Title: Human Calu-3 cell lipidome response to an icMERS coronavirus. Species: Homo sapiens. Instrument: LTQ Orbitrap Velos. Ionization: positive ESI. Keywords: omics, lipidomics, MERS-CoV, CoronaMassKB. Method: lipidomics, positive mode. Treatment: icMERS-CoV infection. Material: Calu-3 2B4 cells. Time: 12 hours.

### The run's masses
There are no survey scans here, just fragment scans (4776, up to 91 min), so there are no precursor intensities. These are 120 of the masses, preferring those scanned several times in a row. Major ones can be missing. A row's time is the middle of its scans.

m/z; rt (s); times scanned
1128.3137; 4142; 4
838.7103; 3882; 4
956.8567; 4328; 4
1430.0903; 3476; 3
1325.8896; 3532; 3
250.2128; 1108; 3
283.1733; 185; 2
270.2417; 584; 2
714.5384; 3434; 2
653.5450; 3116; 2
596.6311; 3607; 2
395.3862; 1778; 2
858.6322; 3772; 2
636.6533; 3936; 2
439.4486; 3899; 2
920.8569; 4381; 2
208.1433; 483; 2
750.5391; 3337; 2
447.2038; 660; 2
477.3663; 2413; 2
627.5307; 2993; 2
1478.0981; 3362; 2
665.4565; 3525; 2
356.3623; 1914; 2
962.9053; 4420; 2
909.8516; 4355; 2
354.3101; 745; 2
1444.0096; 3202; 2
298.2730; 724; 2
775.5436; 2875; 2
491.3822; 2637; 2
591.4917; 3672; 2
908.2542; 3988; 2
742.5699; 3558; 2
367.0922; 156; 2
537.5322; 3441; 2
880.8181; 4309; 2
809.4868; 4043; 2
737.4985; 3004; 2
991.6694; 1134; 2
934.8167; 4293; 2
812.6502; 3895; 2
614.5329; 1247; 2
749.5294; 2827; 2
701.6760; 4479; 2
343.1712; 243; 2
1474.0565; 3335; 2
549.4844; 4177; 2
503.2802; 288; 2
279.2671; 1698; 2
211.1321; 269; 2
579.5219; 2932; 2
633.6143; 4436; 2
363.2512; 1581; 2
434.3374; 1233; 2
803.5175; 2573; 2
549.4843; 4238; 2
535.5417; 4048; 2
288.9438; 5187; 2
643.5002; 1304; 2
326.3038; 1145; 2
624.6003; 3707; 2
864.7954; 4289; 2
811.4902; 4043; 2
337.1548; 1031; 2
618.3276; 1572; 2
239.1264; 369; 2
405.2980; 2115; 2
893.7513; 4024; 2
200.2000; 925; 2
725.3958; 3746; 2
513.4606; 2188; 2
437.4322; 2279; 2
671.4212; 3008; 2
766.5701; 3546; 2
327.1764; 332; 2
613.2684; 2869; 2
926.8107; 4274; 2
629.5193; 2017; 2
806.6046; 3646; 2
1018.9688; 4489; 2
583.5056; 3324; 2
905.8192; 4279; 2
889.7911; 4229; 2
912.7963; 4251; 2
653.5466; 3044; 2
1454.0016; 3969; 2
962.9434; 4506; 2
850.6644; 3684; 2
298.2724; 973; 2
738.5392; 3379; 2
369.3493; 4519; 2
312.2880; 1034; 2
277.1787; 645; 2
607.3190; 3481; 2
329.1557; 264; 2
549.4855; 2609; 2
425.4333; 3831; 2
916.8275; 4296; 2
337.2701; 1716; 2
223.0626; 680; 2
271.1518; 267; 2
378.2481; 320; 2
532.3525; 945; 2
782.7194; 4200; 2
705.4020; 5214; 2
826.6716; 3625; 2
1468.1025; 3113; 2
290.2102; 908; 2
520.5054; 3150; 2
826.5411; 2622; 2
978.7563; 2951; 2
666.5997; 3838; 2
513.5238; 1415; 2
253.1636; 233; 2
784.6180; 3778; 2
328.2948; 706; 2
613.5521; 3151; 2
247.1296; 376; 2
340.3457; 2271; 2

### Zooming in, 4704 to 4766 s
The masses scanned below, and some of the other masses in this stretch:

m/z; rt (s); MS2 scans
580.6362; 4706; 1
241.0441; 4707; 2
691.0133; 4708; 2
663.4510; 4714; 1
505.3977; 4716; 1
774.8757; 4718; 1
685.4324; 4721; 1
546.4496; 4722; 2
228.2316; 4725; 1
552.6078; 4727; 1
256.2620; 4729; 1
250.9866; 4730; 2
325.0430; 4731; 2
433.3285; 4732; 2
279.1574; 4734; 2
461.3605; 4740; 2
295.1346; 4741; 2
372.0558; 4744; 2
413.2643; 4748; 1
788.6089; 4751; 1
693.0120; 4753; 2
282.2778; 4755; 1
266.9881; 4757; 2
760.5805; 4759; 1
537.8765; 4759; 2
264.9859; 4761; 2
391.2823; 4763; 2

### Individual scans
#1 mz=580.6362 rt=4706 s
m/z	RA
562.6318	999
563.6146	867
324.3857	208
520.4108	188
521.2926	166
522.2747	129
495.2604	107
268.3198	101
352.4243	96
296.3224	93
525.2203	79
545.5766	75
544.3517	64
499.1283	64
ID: Best ion formula, uncertain: C39H82NO+.

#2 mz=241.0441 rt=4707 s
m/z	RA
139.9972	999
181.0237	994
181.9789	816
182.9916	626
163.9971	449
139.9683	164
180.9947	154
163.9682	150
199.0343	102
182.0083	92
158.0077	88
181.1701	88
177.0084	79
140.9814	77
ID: Reads as inorganic or metal-containing ion. A better scan would help confirm this. Estimated probability 0.56.

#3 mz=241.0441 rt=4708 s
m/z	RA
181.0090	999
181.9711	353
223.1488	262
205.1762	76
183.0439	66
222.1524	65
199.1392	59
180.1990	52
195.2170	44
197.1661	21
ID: Reads as inorganic or metal-containing ion. A better scan would help confirm this. Estimated probability 0.62.

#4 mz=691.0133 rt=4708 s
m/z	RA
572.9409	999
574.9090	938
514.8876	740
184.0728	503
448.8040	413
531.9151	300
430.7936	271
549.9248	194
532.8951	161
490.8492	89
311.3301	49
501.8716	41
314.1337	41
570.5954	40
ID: Reads as inorganic or metal-containing ion. Estimated probability 0.80.

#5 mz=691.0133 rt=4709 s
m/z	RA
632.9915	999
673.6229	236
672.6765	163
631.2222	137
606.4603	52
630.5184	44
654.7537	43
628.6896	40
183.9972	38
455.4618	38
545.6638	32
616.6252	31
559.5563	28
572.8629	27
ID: Reads as inorganic or metal-containing ion. A better scan would help confirm this. Estimated probability 0.78.

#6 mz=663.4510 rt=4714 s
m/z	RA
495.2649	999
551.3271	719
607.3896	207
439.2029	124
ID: [M+H]+ of C42H63O4P; best candidate, uncertain: Tris(2,4-di-tert-butylphenyl)phosphate, CC(C)(C)c1ccc(OP(=O)(Oc2ccc(C(C)(C)C)cc2C(C)(C)C)Oc2ccc(C(C)(C)C)cc2C(C)(C)C)c(C(C)(C)C)c1. Estimated probability 0.54. Class: Organic phosphoric acids and derivatives.
Ranked candidates for C42H63O4P [M+H]+:
- Tris(2,4-di-tert-butylphenyl)phosphate, CC(C)(C)c1ccc(OP(=O)(Oc2ccc(C(C)(C)C)cc2C(C)(C)C)Oc2ccc(C(C)(C)C)cc2C(C)(C)C)c(C(C)(C)C)c1, p=54%
- tris(3,5-ditert-butylphenyl) phosphate, CC(C)(C)c1cc(OP(=O)(Oc2cc(C(C)(C)C)cc(C(C)(C)C)c2)Oc2cc(C(C)(C)C)cc(C(C)(C)C)c2)cc(C(C)(C)C)c1, p=4%
- not listed, p=42%
Peak formulas, by exact mass:
- m/z 439.2029 C26H32O4P+
- m/z 495.2649 C30H40O4P+ (loss of C12H24)
- m/z 551.3271 C34H48O4P+ (loss of C8H16)
- m/z 607.3896 C38H56O4P+ (loss of C4H8)

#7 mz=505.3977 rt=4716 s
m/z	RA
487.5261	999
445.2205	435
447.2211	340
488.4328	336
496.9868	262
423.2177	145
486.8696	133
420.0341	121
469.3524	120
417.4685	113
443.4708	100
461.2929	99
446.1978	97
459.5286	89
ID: Best ion formula, uncertain: C30H53N2O4+. A better scan would help confirm this. Much of the strong signal is not assigned to this ion.

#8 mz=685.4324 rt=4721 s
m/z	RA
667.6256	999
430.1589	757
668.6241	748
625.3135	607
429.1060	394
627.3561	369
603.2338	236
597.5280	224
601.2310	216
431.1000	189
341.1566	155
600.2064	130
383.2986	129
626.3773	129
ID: Composition C42H63NaO4P+; not identified further. This ion alone may not settle the call.

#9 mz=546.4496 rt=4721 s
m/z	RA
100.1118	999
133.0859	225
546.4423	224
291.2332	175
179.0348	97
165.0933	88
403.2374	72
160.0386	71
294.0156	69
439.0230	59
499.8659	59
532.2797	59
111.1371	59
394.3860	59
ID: Best ion formula, uncertain: C34H60NO4+. A better scan would help confirm this. Estimated probability 0.73.
Peak formulas, by exact mass:
- m/z 100.1118 C6H14N+
- m/z 160.0386 C9H6NO2+

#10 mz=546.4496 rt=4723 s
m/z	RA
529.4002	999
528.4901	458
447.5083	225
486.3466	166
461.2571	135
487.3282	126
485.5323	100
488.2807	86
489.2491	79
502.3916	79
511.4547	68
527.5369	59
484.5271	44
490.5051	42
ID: Best ion formula, uncertain: C34H60NO4+. A better scan would help confirm this. Much of the strong signal is not assigned to this ion.

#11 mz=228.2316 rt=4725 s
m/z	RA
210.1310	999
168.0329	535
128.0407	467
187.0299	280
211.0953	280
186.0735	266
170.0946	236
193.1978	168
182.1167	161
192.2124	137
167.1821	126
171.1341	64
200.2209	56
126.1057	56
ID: Best ion formula, uncertain: C14H30NO+. A better scan would help confirm this. Much of the strong signal is not assigned to this ion.

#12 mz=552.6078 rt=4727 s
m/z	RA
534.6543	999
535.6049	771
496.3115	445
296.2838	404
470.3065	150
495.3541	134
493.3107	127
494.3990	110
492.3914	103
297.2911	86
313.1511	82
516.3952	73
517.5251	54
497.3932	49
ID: Best ion formula, uncertain: C37H78NO+. A better scan would help confirm this.

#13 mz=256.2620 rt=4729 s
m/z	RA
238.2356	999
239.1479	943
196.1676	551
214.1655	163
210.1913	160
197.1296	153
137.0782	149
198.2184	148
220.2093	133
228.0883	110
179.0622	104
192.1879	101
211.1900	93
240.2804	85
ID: Best ion formula, uncertain: C16H34NO+. A better scan would help confirm this. Much of the strong signal is not assigned to this ion.

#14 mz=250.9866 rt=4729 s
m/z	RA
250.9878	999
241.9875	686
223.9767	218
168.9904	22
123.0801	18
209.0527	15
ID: Reads as inorganic or metal-containing ion. Estimated probability 0.80.

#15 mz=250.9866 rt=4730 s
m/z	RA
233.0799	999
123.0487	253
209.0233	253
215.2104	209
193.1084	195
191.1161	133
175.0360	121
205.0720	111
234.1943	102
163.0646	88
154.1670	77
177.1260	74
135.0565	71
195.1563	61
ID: Reads as inorganic or metal-containing ion. A better scan would help confirm this. Estimated probability 0.78.

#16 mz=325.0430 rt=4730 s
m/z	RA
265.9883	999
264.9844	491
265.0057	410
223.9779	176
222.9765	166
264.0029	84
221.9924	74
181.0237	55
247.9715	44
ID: Likely calcium adduct ion: CaC16H15NO2S+. Estimated probability 0.63.

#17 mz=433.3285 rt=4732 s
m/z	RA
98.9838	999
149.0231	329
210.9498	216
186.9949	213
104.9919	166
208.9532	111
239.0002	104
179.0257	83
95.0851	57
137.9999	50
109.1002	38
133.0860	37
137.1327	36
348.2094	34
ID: Best ion formula, uncertain: C27H45O4+. A better scan would help confirm this. Much of the strong signal is not assigned to this ion.

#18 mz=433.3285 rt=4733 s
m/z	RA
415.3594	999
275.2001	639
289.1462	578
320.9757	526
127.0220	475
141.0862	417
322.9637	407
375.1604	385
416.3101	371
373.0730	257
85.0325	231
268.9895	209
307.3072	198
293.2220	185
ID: Best ion formula, uncertain: C27H45O4+. Much of the strong signal is not assigned to this ion.

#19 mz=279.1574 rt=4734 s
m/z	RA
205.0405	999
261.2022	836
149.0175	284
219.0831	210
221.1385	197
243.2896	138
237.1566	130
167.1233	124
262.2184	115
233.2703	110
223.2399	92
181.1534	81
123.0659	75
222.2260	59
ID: Composition C16H23O4+; not identified further. A better scan would help confirm this. Much of the strong signal is not assigned to this ion.

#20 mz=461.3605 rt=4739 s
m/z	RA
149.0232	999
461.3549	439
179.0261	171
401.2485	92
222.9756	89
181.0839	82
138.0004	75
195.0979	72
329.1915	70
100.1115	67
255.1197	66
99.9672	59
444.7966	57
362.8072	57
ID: Best ion formula, uncertain: C29H49O4+. A better scan would help confirm this. Estimated probability 0.77.
Ranked candidates for C29H48O4 [M+H]+:
- 1-O-decyl 2-O-undecyl benzene-1,2-dicarboxylate, CCCCCCCCCCCOC(=O)c1ccccc1C(=O)OCCCCCCCCCC, p=9%
- 1-O-decyl 2-O-(9-methyldecyl) benzene-1,2-dicarboxylate, CCCCCCCCCCOC(=O)c1ccccc1C(=O)OCCCCCCCCC(C)C, p=4%
- not listed, p=87%
Peak formulas, by exact mass:
- m/z 149.0232 C8H5O3+

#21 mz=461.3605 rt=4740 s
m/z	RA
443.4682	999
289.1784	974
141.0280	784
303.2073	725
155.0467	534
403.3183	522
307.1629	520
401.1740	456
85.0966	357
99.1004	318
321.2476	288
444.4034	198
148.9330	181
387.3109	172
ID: Best ion formula, uncertain: C29H49O4+. A better scan would help confirm this. Much of the strong signal is not assigned to this ion.

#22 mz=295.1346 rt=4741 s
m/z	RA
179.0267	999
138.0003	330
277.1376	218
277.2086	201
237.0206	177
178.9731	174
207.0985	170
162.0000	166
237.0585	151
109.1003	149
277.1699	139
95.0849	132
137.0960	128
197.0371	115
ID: Fragments with one fitting formula: 137.0960 C9H13O+, 109.1003 C8H13+, 95.0849 C7H11+.

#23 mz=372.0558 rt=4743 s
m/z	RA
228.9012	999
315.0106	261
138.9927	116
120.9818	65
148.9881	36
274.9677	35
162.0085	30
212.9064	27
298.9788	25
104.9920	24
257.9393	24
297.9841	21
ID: Reads as inorganic or metal-containing ion. A better scan would help confirm this. Estimated probability 0.66.

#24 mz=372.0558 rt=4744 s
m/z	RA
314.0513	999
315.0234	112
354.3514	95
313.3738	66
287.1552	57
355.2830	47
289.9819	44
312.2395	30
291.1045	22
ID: Reads as inorganic or metal-containing ion. A better scan would help confirm this. Estimated probability 0.59.

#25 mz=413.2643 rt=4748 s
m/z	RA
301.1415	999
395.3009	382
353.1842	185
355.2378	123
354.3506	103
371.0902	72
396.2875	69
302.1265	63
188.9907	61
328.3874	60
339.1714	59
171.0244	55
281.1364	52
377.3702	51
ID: Best ion formula, uncertain: C24H38NaO4+. Estimated probability 0.71. Class: Benzene and substituted derivatives.
Ranked candidates for C24H38O4 [M+Na]+:
- Diisooctyl phthalate, CC(C)CCCCCOC(=O)c1ccccc1C(=O)OCCCCCC(C)C, p=7%
- Dioctyl Phthalate, CCCCCCCCOC(=O)c1ccccc1C(=O)OCCCCCCCC, p=6%
- not listed, p=87%
Peak formulas, by exact mass:
- m/z 301.1415 C16H22NaO4+ (loss of C8H16)

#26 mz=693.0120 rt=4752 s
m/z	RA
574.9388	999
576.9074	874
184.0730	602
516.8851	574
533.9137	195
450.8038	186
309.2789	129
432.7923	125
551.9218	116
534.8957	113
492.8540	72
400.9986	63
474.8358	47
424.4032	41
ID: Reads as inorganic or metal-containing ion. Estimated probability 0.80.

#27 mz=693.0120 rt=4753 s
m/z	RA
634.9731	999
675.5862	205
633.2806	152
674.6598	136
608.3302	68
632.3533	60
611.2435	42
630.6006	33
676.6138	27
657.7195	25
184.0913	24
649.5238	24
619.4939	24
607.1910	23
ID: Reads as inorganic or metal-containing ion. A better scan would help confirm this. Estimated probability 0.78.

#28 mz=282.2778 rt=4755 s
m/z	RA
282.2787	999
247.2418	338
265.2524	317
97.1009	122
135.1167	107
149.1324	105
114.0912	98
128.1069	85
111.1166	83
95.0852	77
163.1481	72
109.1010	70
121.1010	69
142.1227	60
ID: A weak lead: FA 18:1 amide, C18H35NO, [M+H]+. Estimated probability 0.61.
Peak formulas, by exact mass:
- m/z 95.0852 C7H11+ (loss of C11H25NO)
- m/z 97.1009 C7H13+ (loss of C11H23NO)
- m/z 109.1010 C8H13+ (loss of C10H23NO)
- m/z 111.1166 C8H15+ (loss of C10H21NO)
- m/z 114.0912 C6H12NO+ (loss of C12H24)
- m/z 121.1010 C9H13+
- m/z 128.1069 C7H14NO+ (loss of C11H22)
- m/z 135.1167 C10H15+
- m/z 142.1227 C8H16NO+ (loss of C10H20)
- m/z 149.1324 C11H17+
- m/z 247.2418 C18H31+ (loss of H2O + NH3)
- m/z 265.2524 C18H33O+ (loss of NH3)
- m/z 282.2787 C18H36NO+ (precursor)

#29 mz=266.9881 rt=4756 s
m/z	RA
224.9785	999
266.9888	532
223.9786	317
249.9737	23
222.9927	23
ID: Reads as inorganic or metal-containing ion. Estimated probability 0.80.

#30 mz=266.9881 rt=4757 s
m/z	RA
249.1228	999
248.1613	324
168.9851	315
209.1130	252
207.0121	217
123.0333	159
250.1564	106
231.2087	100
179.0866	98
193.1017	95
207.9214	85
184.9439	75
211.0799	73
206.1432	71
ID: Reads as inorganic or metal-containing ion. A better scan would help confirm this. Estimated probability 0.78.

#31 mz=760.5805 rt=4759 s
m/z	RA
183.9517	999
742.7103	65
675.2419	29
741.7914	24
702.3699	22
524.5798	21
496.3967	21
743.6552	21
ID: Composition C42H83NO8P+; not identified further. A better scan would help confirm this. Much of the strong signal is not assigned to this ion.

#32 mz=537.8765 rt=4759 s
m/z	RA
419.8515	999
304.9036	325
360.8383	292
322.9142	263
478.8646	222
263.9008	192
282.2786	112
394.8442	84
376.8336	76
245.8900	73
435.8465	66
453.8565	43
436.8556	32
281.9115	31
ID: Reads as inorganic or metal-containing ion. Estimated probability 0.80.

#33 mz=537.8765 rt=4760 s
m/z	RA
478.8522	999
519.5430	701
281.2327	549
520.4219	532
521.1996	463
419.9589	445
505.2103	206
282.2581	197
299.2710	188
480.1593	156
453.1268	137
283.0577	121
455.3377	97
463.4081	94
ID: Reads as inorganic or metal-containing ion. A better scan would help confirm this. Estimated probability 0.78.

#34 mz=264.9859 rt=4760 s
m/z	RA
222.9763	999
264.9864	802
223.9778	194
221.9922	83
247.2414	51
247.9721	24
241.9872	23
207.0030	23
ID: Neutral losses: C2H2O to 222.9763. Ranked ion formulas (unconfirmed): C4H11O9P2+ 0.13.

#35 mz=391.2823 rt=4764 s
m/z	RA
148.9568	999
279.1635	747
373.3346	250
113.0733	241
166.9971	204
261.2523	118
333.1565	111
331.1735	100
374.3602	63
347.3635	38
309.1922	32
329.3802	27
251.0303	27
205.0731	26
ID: Best ion formula, uncertain: C24H39O4+. Much of the strong signal is not assigned to this ion.

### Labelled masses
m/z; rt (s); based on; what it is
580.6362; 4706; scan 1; tentatively C39H82NO+
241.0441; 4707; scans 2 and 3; probably an inorganic or metal-containing ion
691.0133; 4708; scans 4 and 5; probably an inorganic or metal-containing ion
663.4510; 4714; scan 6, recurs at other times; tentatively Tris(2,4-di-tert-butylphenyl)phosphate, C42H63O4P [M+H]+, usually a lab contaminant (perhaps background, or a peak's tail)
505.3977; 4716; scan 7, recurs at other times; tentatively C30H53N2O4+ (the spectrum may be mixed) (perhaps background, or a peak's tail)
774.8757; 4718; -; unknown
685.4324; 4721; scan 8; probably C42H63NaO4P+
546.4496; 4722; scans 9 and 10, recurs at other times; tentatively C34H60NO4+ (perhaps background, or a peak's tail)
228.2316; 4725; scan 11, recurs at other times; tentatively C14H30NO+ (the spectrum may be mixed) (perhaps background, or a peak's tail)
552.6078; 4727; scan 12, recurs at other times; tentatively C37H78NO+ (perhaps background, or a peak's tail)
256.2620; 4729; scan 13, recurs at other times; tentatively C16H34NO+ (the spectrum may be mixed) (perhaps background, or a peak's tail)
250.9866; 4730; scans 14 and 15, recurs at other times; probably an inorganic or metal-containing ion (perhaps background, or a peak's tail)
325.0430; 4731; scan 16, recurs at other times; probably a calcium adduct ion (perhaps background, or a peak's tail)
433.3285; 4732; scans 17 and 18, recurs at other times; tentatively C27H45O4+ (the spectrum may be mixed) (perhaps background, or a peak's tail)
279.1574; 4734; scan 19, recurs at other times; probably C16H23O4+ (the spectrum may be mixed) (perhaps background, or a peak's tail)
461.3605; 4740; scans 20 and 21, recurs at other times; tentatively C29H49O4+ (perhaps background, or a peak's tail)
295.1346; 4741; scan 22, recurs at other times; unknown (perhaps background, or a peak's tail)
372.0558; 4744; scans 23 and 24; probably an inorganic or metal-containing ion
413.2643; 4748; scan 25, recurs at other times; tentatively C24H38NaO4+ (perhaps background, or a peak's tail)
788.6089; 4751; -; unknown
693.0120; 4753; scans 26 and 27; probably an inorganic or metal-containing ion
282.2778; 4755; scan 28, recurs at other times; tentatively FA 18:1 amide, C18H35NO [M+H]+, usually a lab contaminant (perhaps background, or a peak's tail)
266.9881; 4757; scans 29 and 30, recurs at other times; probably an inorganic or metal-containing ion (perhaps background, or a peak's tail)
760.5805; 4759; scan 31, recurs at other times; probably C42H83NO8P+ (the spectrum may be mixed) (perhaps background, or a peak's tail)
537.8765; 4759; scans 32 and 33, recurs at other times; probably an inorganic or metal-containing ion (perhaps background, or a peak's tail)
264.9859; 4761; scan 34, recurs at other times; unknown (perhaps background, or a peak's tail)
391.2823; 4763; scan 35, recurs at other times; tentatively C24H39O4+ (the spectrum may be mixed) (perhaps background, or a peak's tail)